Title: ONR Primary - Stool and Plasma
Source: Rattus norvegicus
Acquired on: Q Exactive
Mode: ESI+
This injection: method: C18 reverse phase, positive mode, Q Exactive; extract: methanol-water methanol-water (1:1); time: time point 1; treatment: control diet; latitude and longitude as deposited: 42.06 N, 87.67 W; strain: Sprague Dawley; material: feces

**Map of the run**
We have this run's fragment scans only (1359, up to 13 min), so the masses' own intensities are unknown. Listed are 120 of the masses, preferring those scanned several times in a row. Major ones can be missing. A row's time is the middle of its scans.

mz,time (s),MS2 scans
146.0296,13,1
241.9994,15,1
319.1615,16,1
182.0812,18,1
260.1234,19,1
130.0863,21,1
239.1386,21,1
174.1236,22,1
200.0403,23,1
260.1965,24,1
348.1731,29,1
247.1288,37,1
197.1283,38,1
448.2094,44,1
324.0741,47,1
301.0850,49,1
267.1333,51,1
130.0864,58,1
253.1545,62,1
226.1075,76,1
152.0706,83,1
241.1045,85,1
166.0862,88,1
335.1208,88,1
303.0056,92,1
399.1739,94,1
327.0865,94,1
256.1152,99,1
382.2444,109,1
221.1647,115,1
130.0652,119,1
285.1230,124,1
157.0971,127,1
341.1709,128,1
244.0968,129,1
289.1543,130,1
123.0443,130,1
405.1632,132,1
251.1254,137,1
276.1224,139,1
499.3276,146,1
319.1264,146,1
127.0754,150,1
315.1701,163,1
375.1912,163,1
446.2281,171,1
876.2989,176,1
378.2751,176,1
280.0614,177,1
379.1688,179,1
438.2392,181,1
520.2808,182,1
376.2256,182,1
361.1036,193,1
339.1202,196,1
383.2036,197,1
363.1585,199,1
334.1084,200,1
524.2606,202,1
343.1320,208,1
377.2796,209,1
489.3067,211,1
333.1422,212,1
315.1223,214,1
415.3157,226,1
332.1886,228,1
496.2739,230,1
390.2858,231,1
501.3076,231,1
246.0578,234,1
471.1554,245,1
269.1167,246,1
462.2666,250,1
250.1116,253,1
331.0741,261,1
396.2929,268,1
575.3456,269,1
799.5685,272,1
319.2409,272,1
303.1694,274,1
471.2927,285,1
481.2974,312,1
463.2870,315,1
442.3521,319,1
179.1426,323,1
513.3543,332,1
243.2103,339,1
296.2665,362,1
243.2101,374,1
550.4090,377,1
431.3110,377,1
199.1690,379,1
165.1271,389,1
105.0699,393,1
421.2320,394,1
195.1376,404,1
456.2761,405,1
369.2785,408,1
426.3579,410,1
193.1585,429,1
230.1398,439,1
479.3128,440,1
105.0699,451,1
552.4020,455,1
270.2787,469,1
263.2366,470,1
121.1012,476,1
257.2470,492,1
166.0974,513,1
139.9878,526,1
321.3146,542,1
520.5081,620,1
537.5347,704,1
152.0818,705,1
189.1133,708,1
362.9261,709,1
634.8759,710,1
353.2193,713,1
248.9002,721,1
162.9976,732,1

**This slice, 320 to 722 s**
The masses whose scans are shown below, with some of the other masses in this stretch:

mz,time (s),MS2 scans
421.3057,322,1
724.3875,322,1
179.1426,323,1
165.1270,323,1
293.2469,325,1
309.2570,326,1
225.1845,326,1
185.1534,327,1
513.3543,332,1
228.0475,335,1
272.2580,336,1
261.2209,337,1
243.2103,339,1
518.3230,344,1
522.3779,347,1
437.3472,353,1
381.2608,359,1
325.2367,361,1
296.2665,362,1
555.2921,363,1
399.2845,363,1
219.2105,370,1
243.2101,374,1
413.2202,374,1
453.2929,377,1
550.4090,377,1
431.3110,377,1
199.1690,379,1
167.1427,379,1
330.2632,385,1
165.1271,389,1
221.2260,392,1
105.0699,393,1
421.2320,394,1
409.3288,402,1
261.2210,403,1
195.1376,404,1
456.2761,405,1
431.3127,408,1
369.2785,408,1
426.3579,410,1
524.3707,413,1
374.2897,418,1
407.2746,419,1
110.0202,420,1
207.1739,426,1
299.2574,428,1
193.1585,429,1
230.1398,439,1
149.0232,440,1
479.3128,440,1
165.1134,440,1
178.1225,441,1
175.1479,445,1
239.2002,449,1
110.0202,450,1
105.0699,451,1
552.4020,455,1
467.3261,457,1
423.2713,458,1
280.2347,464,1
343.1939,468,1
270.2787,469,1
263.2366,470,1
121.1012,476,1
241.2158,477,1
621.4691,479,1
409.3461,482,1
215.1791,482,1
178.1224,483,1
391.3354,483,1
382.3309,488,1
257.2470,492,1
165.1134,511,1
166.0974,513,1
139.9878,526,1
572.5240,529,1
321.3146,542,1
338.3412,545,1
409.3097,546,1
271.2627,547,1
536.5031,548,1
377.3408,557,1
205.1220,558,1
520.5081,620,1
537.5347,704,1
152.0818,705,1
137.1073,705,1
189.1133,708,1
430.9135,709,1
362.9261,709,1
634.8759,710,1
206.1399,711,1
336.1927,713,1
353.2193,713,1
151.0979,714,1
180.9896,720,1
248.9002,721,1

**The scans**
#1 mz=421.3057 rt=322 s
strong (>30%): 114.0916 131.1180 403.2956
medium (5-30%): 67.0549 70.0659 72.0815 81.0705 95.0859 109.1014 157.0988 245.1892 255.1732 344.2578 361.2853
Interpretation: Ion C24H41N2O4+, likely [M+H]+ of C24H40N2O4; structure open.
Annotated peaks:
  67.0549: C5H7+
  70.0659: C4H8N+
  72.0815: C4H10N+
  81.0705: C6H9+
  95.0859: C7H11+
  109.1014: C8H13+
  114.0916: C6H12NO+
  131.1180: C6H15N2O+
  344.2578: C22H34NO2+
  361.2853: C22H37N2O2+
  403.2956: C24H39N2O3+

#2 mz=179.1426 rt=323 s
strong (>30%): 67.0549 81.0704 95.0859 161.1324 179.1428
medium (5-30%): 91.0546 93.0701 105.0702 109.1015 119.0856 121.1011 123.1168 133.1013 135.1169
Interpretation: Composition C12H19O+; not identified further.
Annotated peaks:
  67.0549: C5H7+
  81.0704: C6H9+
  91.0546: C7H7+
  93.0701: C7H9+
  95.0859: C7H11+
  105.0702: C8H9+
  109.1015: C8H13+
  119.0856: C9H11+
  121.1011: C9H13+
  123.1168: C9H15+
  133.1013: C10H13+
  135.1169: C10H15+
  161.1324: C12H17+
  179.1428: precursor

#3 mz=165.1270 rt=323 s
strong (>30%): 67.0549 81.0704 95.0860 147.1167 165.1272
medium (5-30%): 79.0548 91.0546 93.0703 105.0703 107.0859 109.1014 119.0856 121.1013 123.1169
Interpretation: Composition C11H17O+; not identified further.
Annotated peaks:
  67.0549: C5H7+
  79.0548: C6H7+
  81.0704: C6H9+
  91.0546: C7H7+
  93.0703: C7H9+
  95.0860: C7H11+
  105.0703: C8H9+
  107.0859: C8H11+
  109.1014: C8H13+
  119.0856: C9H11+
  121.1013: C9H13+
  123.1169: C9H15+
  147.1167: C11H15+
  165.1272: precursor

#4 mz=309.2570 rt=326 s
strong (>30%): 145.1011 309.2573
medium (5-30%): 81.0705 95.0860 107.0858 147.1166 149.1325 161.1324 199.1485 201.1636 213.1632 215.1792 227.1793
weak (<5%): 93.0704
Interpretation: Composition C23H33+; not identified further. Possibly formed in the source.
Annotated peaks:
  81.0705: C6H9+
  93.0704: C7H9+
  95.0860: C7H11+
  107.0858: C8H11+
  145.1011: C11H13+
  147.1166: C11H15+
  149.1325: C11H17+
  161.1324: C12H17+
  199.1485: C15H19+
  201.1636: C15H21+
  213.1632: C16H21+
  215.1792: C16H23+
  227.1793: C17H23+
  309.2573: precursor

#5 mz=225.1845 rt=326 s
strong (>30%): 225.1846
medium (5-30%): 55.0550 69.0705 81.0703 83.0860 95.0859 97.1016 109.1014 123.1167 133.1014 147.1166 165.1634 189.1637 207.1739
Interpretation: Level 3: related to the [M+H-H2O]+ ion of 12-Hydroxy lauric acid, O=C(O)CCCCCCCCCCCO, with +C2H2 (+26.0157 Da). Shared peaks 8, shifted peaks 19. That gives C14H25O2+. Probably C2H2 more (two carbons and a double bond); the site is not known. The link is tentative.
Annotated peaks:
  55.0550: C4H7+
  69.0705: C5H9+
  81.0703: C6H9+
  83.0860: C6H11+
  95.0859: C7H11+
  97.1016: C7H13+
  109.1014: C8H13+
  123.1167: C9H15+
  147.1166: C11H15+
  165.1634: C12H21+
  189.1637: C14H21+
  207.1739: C14H23O+
  225.1846: precursor

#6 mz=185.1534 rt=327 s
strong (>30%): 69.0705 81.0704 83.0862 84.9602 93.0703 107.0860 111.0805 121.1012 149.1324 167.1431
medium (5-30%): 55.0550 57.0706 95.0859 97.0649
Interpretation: Likely delta-Undecalactone, CCCCCCC1CCCC(=O)O1 or a close isomer (C11H20O2, [M+H]+).
Possible structures (probability):
  delta-Undecalactone, CCCCCCC1CCCC(=O)O1 as [M+H]+, p=0.31
  11-hydroxyundecanoic acid, O=C(O)CCCCCCCCCCO as [M+H-H2O]+, p=0.06
  CCCCCCC1(C)CCC(=O)O1 as [M+H]+, p=0.04
  none of these, p=0.59
Annotated peaks:
  55.0550: C4H7+
  57.0706: C4H9+
  69.0705: C5H9+
  81.0704: C6H9+
  83.0862: C6H11+
  93.0703: C7H9+
  95.0859: C7H11+
  97.0649: C6H9O+
  107.0860: C8H11+
  111.0805: C7H11O+
  121.1012: C9H13+
  149.1324: C11H17+
  167.1431: C11H19O+

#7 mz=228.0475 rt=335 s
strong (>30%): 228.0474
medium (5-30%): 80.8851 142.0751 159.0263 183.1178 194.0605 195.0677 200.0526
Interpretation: Composition C13H10NOS+; not identified further.
Annotated peaks:
  159.0263: C10H7S+
  194.0605: C13H8NO+
  195.0677: C13H9NO+•
  200.0526: C12H10NS+
  228.0474: precursor

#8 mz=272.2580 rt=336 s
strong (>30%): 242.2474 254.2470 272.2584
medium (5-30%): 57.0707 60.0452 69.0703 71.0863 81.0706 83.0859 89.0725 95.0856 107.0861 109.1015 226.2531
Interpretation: Composition C16H34NO2+; not identified further.
Annotated peaks:
  57.0707: C4H9+
  60.0452: C2H6NO+
  69.0703: C5H9+
  71.0863: C5H11+
  81.0706: C6H9+
  83.0859: C6H11+
  95.0856: C7H11+
  107.0861: C8H11+
  109.1015: C8H13+
  226.2531: C15H32N+
  242.2474: C15H32NO+
  272.2584: precursor

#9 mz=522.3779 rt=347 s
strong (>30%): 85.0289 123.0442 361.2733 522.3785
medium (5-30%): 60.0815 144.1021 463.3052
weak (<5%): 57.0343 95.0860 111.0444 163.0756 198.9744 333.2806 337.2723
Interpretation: Ion C30H52NO6+, likely [M+H]+ of C30H51NO6; structure open.
Possible structures for C30H51NO6 [M+H]+ (probability):
  C[N+](C)(C)CC(CC(=O)[O-])OC(=O)CCCCCCCCCCCCCCCCc1cc(O)cc(O)c1 (in silico), p=0.18
  CC(CCCCCCCCCCCCCCc1cc(O)cc(O)c1)C(=O)OC(CC(=O)[O-])C[N+](C)(C)C (in silico), p=0.03
  none of these, p=0.79
Annotated peaks:
  60.0815: C3H10N+
  85.0289: C4H5O2+
  95.0860: C7H11+
  123.0442: C7H7O2+
  144.1021: C7H14NO2+
  163.0756: C10H11O2+
  333.2806: C22H37O2+
  361.2733: C23H37O3+
  463.3052: C27H43O6+
  522.3785: precursor

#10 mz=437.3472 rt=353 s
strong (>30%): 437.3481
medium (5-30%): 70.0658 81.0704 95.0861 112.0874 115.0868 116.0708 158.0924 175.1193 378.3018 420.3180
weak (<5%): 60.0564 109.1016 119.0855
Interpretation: Ion C24H45N4O3+, likely [M+H]+ of C24H44N4O3; structure open.
Annotated peaks:
  70.0658: C4H8N+
  81.0704: C6H9+
  95.0861: C7H11+
  109.1016: C8H13+
  112.0874: C5H10N3+
  115.0868: C5H11N2O+
  116.0708: C5H10NO2+
  119.0855: C9H11+
  158.0924: C6H12N3O2+
  175.1193: C6H15N4O2+
  378.3018: C23H40NO3+
  437.3481: precursor

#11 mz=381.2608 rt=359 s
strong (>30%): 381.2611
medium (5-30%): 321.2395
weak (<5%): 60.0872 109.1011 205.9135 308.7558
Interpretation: Composition C20H38NaO5+; not identified further.
Possible structures for C20H38O5 [M+Na]+ (probability):
  CCCC1OC(CC(C)C)CC(CC(OC(C)=O)C(C)CC(C)O)O1, p=0.07
  10-acetyloxy-9-hydroxyoctadecanoic acid, CCCCCCCCC(OC(C)=O)C(O)CCCCCCCC(=O)O, p=0.05
  CCCC1OC(CC)CC(CCC(O)CCCC(CC)OC(C)=O)O1, p=0.04
  none of these, p=0.84
Annotated peaks:
  109.1011: C8H13+
  321.2395: C18H34NaO3+
  381.2611: precursor

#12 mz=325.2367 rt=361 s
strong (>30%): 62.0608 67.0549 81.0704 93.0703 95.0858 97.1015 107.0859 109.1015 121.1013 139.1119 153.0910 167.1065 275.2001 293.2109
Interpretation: Composition C19H33O4+; not identified further.
Annotated peaks:
  67.0549: C5H7+
  81.0704: C6H9+
  93.0703: C7H9+
  95.0858: C7H11+
  97.1015: C7H13+
  107.0859: C8H11+
  109.1015: C8H13+
  121.1013: C9H13+
  139.1119: C9H15O+
  153.0910: C9H13O2+
  167.1065: C10H15O2+
  275.2001: C18H27O2+
  293.2109: C18H29O3+

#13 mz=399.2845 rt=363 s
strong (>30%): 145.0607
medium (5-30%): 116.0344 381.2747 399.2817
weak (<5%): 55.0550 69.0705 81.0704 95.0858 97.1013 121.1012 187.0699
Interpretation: Composition C21H39N2O5+; not identified further.
Annotated peaks:
  116.0344: C4H6NO3+
  145.0607: C5H9N2O3+
  381.2747: C21H37N2O4+
  399.2817: precursor

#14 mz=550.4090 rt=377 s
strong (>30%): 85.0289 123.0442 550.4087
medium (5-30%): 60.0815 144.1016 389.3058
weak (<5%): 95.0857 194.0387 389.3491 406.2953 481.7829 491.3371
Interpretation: Ion C32H56NO6+, likely [M+H]+ of C32H55NO6; structure open.
Possible structures for C32H55NO6 [M+H]+ (probability):
  C[N+](C)(C)CC(CC(=O)[O-])OC(=O)CCCCCCCCCCCCCCCCCCc1cc(O)cc(O)c1 (in silico), p=0.23
  none of these, p=0.77
Annotated peaks:
  60.0815: C3H10N+
  85.0289: C4H5O2+
  95.0857: C7H11+
  123.0442: C7H7O2+
  144.1016: C7H14NO2+
  389.3058: C25H41O3+
  406.2953: C24H40NO4+
  491.3371: C29H47O6+
  550.4087: precursor

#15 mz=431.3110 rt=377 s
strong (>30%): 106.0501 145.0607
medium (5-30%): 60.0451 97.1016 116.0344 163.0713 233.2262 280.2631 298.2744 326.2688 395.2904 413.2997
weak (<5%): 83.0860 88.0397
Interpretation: Ion C22H43N2O6+, likely [M+H]+ of C22H42N2O6; structure open.
Annotated peaks:
  60.0451: C2H6NO+
  83.0860: C6H11+
  88.0397: C3H6NO2+
  97.1016: C7H13+
  106.0501: C3H8NO3+
  116.0344: C4H6NO3+
  145.0607: C5H9N2O3+
  163.0713: C5H11N2O4+
  233.2262: C17H29+
  280.2631: C18H34NO+
  298.2744: C18H36NO2+
  326.2688: C19H36NO3+
  395.2904: C22H39N2O4+

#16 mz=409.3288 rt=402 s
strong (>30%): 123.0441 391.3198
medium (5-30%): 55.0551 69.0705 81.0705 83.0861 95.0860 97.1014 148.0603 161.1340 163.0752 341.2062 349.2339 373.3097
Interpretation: Ion C25H45O4+, likely [M+H]+ of C25H44O4; structure open.
Annotated peaks:
  55.0551: C4H7+
  69.0705: C5H9+
  81.0705: C6H9+
  83.0861: C6H11+
  95.0860: C7H11+
  97.1014: C7H13+
  123.0441: C7H7O2+
  163.0752: C10H11O2+
  373.3097: C25H41O2+
  391.3198: C25H43O3+

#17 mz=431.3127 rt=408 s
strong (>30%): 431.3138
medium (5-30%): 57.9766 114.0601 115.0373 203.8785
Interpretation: Composition C25H44NaO4+; not identified further. Another ion of the same compound would help confirm this.

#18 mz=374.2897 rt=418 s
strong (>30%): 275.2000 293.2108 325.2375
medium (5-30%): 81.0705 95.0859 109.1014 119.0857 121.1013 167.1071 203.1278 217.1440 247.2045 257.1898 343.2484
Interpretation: Ion C20H40NO5+, likely [M+NH4]+ of C20H36O5; structure open.
Annotated peaks:
  81.0705: C6H9+
  95.0859: C7H11+
  109.1014: C8H13+
  119.0857: C9H11+
  121.1013: C9H13+
  167.1071: C10H15O2+
  203.1278: C10H19O4+
  217.1440: C11H21O4+
  257.1898: C18H25O+
  275.2000: C18H27O2+
  293.2108: C18H29O3+
  325.2375: C19H33O4+
  343.2484: C19H35O5+

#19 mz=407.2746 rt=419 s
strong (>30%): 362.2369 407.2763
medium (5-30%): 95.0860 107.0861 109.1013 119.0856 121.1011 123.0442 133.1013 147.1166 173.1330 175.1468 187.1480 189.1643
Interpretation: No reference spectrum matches. No confident formula. Low-mass fragments fit 173.1330 C13H17+, 147.1166 C11H15+, 133.1013 C10H13+, 123.0442 C7H7O2+, 121.1011 C9H13+, 119.0856 C9H11+, 109.1013 C8H13+, 107.0861 C8H11+, 95.0860 C7H11+.

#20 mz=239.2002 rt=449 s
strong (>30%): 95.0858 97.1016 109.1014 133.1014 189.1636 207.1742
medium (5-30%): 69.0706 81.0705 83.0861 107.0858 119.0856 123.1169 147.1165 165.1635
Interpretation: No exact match. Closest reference: FA 18:1;O methyl ester ([M+H-H2O]+ 295.2632), shifted by -56.0626 (-C4H8). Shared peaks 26, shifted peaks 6. That gives C15H27O2+. The scaffold is a hypothesis.
Annotated peaks:
  69.0706: C5H9+
  81.0705: C6H9+
  83.0861: C6H11+
  95.0858: C7H11+
  97.1016: C7H13+
  107.0858: C8H11+
  109.1014: C8H13+
  119.0856: C9H11+
  123.1169: C9H15+
  165.1635: C12H21+
  189.1636: C14H21+
  207.1742: C14H23O+

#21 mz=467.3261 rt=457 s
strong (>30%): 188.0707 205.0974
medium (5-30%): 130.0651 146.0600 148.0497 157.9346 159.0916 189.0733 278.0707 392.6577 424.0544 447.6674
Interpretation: [M+H]+ of C29H42N2O3. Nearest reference: FA 18:2 amide of tryptophan; the fit is partial.
Annotated peaks:
  130.0651: C9H8N+
  146.0600: C9H8NO+
  159.0916: C10H11N2+
  188.0707: C11H10NO2+
  205.0974: C11H13N2O2+

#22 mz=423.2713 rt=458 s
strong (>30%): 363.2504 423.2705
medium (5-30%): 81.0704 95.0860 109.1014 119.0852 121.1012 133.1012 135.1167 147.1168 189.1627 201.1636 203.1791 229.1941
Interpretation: Ion C22H40NaO6+, likely [M+Na]+ of C22H40O6; structure open.
Annotated peaks:
  81.0704: C6H9+
  95.0860: C7H11+
  109.1014: C8H13+
  119.0852: C9H11+
  121.1012: C9H13+
  133.1012: C10H13+
  135.1167: C10H15+
  147.1168: C11H15+
  201.1636: C15H21+
  203.1791: C15H23+
  363.2504: C20H36NaO4+
  423.2705: precursor

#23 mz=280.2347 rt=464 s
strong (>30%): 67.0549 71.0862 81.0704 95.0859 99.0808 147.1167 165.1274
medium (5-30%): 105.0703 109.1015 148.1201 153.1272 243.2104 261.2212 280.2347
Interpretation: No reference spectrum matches. No confident formula. Low-mass fragments fit 99.0808 C6H11O+, 71.0862 C5H11+, 67.0549 C5H7+.

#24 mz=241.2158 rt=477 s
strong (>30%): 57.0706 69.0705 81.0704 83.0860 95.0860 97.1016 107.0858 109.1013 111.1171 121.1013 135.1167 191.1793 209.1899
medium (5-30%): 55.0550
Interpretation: Ion C15H29O2+, likely [M+H]+ of C15H28O2; structure open.
Annotated peaks:
  55.0550: C4H7+
  57.0706: C4H9+
  69.0705: C5H9+
  81.0704: C6H9+
  83.0860: C6H11+
  95.0860: C7H11+
  97.1016: C7H13+
  107.0858: C8H11+
  109.1013: C8H13+
  111.1171: C8H15+
  121.1013: C9H13+
  191.1793: C14H23+
  209.1899: C14H25O+

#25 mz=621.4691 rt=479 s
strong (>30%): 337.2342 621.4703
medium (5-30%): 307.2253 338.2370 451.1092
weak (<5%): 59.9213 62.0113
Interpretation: Best ion formula, uncertain: C35H66NaO7+.
Annotated peaks:
  307.2253: C17H32NaO3+
  337.2342: C18H34NaO4+
  621.4703: precursor

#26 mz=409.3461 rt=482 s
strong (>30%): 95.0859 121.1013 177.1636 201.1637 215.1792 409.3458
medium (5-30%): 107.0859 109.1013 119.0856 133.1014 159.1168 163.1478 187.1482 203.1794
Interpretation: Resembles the [M+H-H2O]+ spectrum of methyl betulonate (C=C(C)C1CCC2(C(=O)OC)CCC3(C)C(CCC4C5(C)CCC(=O)C(C)(C)C5CCC43C)C12, m/z 451.3571); the precursor differs by -C2H2O. (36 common, 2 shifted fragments) That gives C29H45O+. The link is tentative.
Annotated peaks:
  95.0859: C7H11+
  107.0859: C8H11+
  109.1013: C8H13+
  119.0856: C9H11+
  121.1013: C9H13+
  133.1014: C10H13+
  159.1168: C12H15+
  163.1478: C12H19+
  177.1636: C13H21+
  187.1482: C14H19+
  201.1637: C15H21+
  203.1794: C15H23+
  215.1792: C16H23+
  409.3458: precursor

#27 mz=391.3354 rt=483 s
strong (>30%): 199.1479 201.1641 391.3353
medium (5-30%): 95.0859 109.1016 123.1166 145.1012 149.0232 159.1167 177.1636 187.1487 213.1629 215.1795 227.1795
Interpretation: Composition C29H43+; not identified further. Another ion of the same compound would help confirm this.
Annotated peaks:
  95.0859: C7H11+
  109.1016: C8H13+
  123.1166: C9H15+
  145.1012: C11H13+
  159.1167: C12H15+
  177.1636: C13H21+
  187.1487: C14H19+
  199.1479: C15H19+
  201.1641: C15H21+
  215.1795: C16H23+
  227.1795: C17H23+
  391.3353: precursor

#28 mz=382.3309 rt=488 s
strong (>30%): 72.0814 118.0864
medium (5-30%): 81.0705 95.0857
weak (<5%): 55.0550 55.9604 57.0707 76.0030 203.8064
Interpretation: A weak lead: FA 18:1 amide of valine, C23H43NO3, [M+H]+.
Annotated peaks:
  55.0550: C4H7+
  57.0707: C4H9+
  72.0814: C4H10N+
  76.0030: CH2NO3+
  81.0705: C6H9+
  95.0857: C7H11+
  118.0864: C5H12NO2+

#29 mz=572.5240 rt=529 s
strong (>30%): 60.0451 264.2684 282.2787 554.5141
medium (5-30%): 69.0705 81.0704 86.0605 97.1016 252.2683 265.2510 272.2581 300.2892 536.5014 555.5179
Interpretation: Ion C34H70NO5+, likely [M+H]+ of C34H69NO5; structure open.
Annotated peaks:
  60.0451: C2H6NO+
  69.0705: C5H9+
  81.0704: C6H9+
  86.0605: C4H8NO+
  97.1016: C7H13+
  252.2683: C17H34N+
  264.2684: C18H34N+
  272.2581: C16H34NO2+
  282.2787: C18H36NO+
  300.2892: C18H38NO2+
  554.5141: C34H68NO4+

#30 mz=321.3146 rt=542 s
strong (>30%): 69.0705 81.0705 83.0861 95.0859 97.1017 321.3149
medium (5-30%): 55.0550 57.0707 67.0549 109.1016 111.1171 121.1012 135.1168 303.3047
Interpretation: Composition C22H41O+; not identified further. Class: Fatty Acyls.
Annotated peaks:
  55.0550: C4H7+
  57.0707: C4H9+
  67.0549: C5H7+
  69.0705: C5H9+
  81.0705: C6H9+
  83.0861: C6H11+
  95.0859: C7H11+
  97.1017: C7H13+
  109.1016: C8H13+
  111.1171: C8H15+
  121.1012: C9H13+
  135.1168: C10H15+
  303.3047: C22H39+
  321.3149: precursor

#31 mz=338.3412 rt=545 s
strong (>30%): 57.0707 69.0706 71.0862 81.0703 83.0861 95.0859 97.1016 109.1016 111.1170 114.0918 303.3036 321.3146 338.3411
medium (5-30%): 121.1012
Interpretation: [M+H]+ of FA 22:1 amide, C22H43NO; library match, given at the level the spectrum supports.
Annotated peaks:
  57.0707: C4H9+
  69.0706: C5H9+
  71.0862: C5H11+
  81.0703: C6H9+
  83.0861: C6H11+
  95.0859: C7H11+
  97.1016: C7H13+
  109.1016: C8H13+
  111.1170: C8H15+
  114.0918: C6H12NO+
  121.1012: C9H13+
  321.3146: C22H41O+
  338.3411: precursor

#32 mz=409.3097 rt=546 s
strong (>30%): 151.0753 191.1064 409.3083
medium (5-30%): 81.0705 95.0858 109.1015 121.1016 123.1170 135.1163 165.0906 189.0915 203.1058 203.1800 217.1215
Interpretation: Composition C28H41O2+; not identified further.
Possible structures for C28H42O3 [M+H-H2O]+ (probability):
  13'-Hydroxy-gamma-tocotrienol, CC(=CCCC(C)=CCCC(C)=CCCC1(C)CCc2cc(O)c(C)c(C)c2O1)CO, p=0.13
  none of these, p=0.87
Annotated peaks:
  81.0705: C6H9+
  95.0858: C7H11+
  109.1015: C8H13+
  121.1016: C9H13+
  123.1170: C9H15+
  135.1163: C10H15+
  151.0753: C9H11O2+
  165.0906: C10H13O2+
  189.0915: C12H13O2+
  191.1064: C12H15O2+
  203.1800: C15H23+
  409.3083: precursor

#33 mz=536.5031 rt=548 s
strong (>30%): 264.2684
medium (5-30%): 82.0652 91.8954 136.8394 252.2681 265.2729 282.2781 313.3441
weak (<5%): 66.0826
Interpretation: Level 3: Cer 18:1;O2/16:1 | C34H65NO3 | [M+H]+.
Annotated peaks:
  82.0652: C5H8N+
  252.2681: C17H34N+
  264.2684: C18H34N+

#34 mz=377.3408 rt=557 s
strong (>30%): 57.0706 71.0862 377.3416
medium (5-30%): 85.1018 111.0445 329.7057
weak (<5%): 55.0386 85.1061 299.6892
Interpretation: Ion C25H45O2+, likely [M+H]+ of C25H44O2; structure open.
Possible structures for C25H44O2 [M+H]+ (probability):
  5-Nonadecylresorcinol, CCCCCCCCCCCCCCCCCCCc1cc(O)cc(O)c1, p=0.35
  none of these, p=0.65
Annotated peaks:
  57.0706: C4H9+
  71.0862: C5H11+
  85.1018: C6H13+
  111.0445: C6H7O2+
  377.3416: precursor

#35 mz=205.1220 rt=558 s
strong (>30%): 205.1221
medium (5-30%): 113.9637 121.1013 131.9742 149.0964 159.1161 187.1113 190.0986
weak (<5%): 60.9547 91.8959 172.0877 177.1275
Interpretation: Ion C13H17O2+, likely [M+H]+ of C13H16O2; structure open.
Possible structures for C13H16O2 [M+H]+ (probability):
  2,5,7,8-tetramethyl-2H-chromen-6-ol, Cc1c(C)c2c(c(C)c1O)C=CC(C)O2, p=0.41
  5-methoxy-2,6,7-trimethyl-2,3-dihydroinden-1-one, COc1cc2c(c(C)c1C)C(=O)C(C)C2, p=0.06
  none of these, p=0.53
Annotated peaks:
  121.1013: C9H13+
  149.0964: C10H13O+
  172.0877: C12H12O+•
  177.1275: C12H17O+
  187.1113: C13H15O+
  190.0986: C12H14O2+•
  205.1221: precursor

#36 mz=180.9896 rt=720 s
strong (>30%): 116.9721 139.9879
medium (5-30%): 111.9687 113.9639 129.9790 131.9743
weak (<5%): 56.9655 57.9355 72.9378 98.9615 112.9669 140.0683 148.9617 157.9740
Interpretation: Likely inorganic or metal-containing ion.

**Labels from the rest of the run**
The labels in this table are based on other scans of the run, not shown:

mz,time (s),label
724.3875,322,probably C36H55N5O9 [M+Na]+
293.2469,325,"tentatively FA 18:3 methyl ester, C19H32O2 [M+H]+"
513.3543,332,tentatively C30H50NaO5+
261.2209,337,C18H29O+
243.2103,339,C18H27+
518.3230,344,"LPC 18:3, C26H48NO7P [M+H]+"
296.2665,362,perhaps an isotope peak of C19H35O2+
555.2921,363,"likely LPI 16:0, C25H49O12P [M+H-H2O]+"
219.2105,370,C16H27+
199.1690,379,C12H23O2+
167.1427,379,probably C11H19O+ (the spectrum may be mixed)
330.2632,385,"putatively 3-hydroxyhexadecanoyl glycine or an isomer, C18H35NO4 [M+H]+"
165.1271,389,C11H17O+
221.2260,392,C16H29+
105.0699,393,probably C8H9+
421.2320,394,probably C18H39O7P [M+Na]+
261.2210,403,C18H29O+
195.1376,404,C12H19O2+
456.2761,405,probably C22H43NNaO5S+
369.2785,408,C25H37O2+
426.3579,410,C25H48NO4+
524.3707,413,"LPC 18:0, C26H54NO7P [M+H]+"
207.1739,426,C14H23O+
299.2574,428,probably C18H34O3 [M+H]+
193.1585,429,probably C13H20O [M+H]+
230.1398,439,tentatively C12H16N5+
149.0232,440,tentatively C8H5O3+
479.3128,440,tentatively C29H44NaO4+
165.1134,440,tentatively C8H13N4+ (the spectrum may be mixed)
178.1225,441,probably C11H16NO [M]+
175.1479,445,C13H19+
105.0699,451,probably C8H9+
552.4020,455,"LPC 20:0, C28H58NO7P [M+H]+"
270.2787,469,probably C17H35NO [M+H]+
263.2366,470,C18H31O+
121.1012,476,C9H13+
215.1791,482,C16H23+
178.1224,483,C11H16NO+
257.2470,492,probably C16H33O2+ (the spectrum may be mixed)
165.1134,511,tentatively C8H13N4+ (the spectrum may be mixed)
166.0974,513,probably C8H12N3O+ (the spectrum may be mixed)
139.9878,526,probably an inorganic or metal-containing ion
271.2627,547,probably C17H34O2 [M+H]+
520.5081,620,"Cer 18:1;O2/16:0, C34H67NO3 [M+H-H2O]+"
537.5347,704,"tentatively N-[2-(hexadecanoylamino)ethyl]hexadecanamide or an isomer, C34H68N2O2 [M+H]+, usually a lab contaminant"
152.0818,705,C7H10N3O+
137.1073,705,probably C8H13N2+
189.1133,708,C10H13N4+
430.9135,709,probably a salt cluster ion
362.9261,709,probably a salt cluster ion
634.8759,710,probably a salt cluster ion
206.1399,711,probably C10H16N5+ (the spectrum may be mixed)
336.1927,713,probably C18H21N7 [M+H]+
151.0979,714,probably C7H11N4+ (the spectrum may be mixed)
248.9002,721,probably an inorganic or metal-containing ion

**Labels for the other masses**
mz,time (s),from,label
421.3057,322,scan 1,probably C24H40N2O4 [M+H]+
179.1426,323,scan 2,C12H19O+
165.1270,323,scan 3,C11H17O+
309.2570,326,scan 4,probably C23H33+
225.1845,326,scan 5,C14H25O2+
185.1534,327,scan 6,"likely delta-Undecalactone or an isomer, C11H20O2 [M+H]+"
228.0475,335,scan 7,C13H10NOS+
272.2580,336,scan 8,C16H34NO2+
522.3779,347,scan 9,probably C30H51NO6 [M+H]+
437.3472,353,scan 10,probably C24H44N4O3 [M+H]+
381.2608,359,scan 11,C20H38NaO5+
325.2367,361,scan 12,C19H33O4+
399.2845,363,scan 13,C21H39N2O5+
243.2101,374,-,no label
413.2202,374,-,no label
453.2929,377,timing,probably [M+Na]+ of the molecule that gives 431.3110 (C22H42N2O6)
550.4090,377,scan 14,probably C32H55NO6 [M+H]+
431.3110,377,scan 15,probably C22H42N2O6 [M+H]+
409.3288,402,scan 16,probably C25H44O4 [M+H]+
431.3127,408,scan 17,probably C25H44NaO4+
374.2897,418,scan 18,probably C20H36O5 [M+NH4]+
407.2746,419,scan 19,no label
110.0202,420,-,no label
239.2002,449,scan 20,C15H27O2+
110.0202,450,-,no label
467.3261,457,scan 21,"tentatively FA 18:2 amide of tryptophan or an isomer, C29H42N2O3 [M+H]+"
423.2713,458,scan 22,probably C22H40O6 [M+Na]+
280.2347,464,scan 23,no label
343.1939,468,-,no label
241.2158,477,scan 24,probably C15H28O2 [M+H]+
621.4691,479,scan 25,tentatively C35H66NaO7+
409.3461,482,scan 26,C29H45O+
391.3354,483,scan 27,probably C29H43+
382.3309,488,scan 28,"tentatively FA 18:1 amide of valine, C23H43NO3 [M+H]+"
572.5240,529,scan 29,probably C34H69NO5 [M+H]+
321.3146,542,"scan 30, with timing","probably [M+H-NH3]+ of the molecule that gives 338.3412 (putatively FA 22:1 amide), usually a lab contaminant"
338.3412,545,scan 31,"putatively FA 22:1 amide, C22H43NO [M+H]+, usually a lab contaminant"
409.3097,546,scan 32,C28H41O2+
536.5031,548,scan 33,"Cer 18:1;O2/16:1, C34H65NO3 [M+H]+"
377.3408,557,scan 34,probably C25H44O2 [M+H]+
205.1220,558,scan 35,probably C13H16O2 [M+H]+
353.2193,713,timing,probably [M+NH4]+ of the molecule that gives 336.1927 (C18H21N7)
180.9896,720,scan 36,probably an inorganic or metal-containing ion

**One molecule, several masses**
- At 377 s, 2 masses probably come from one molecule, C22H42N2O6: 431.3110 [M+H]+ and 453.2929 [M+Na]+.
- At 545 s, 2 masses probably come from one molecule, putatively FA 22:1 amide (C22H43NO), usually a lab contaminant: 338.3412 [M+H]+ and 321.3146 [M+H-NH3]+.
- At 713 s, 2 masses probably come from one molecule, C18H21N7: 336.1927 [M+H]+ and 353.2193 [M+NH4]+.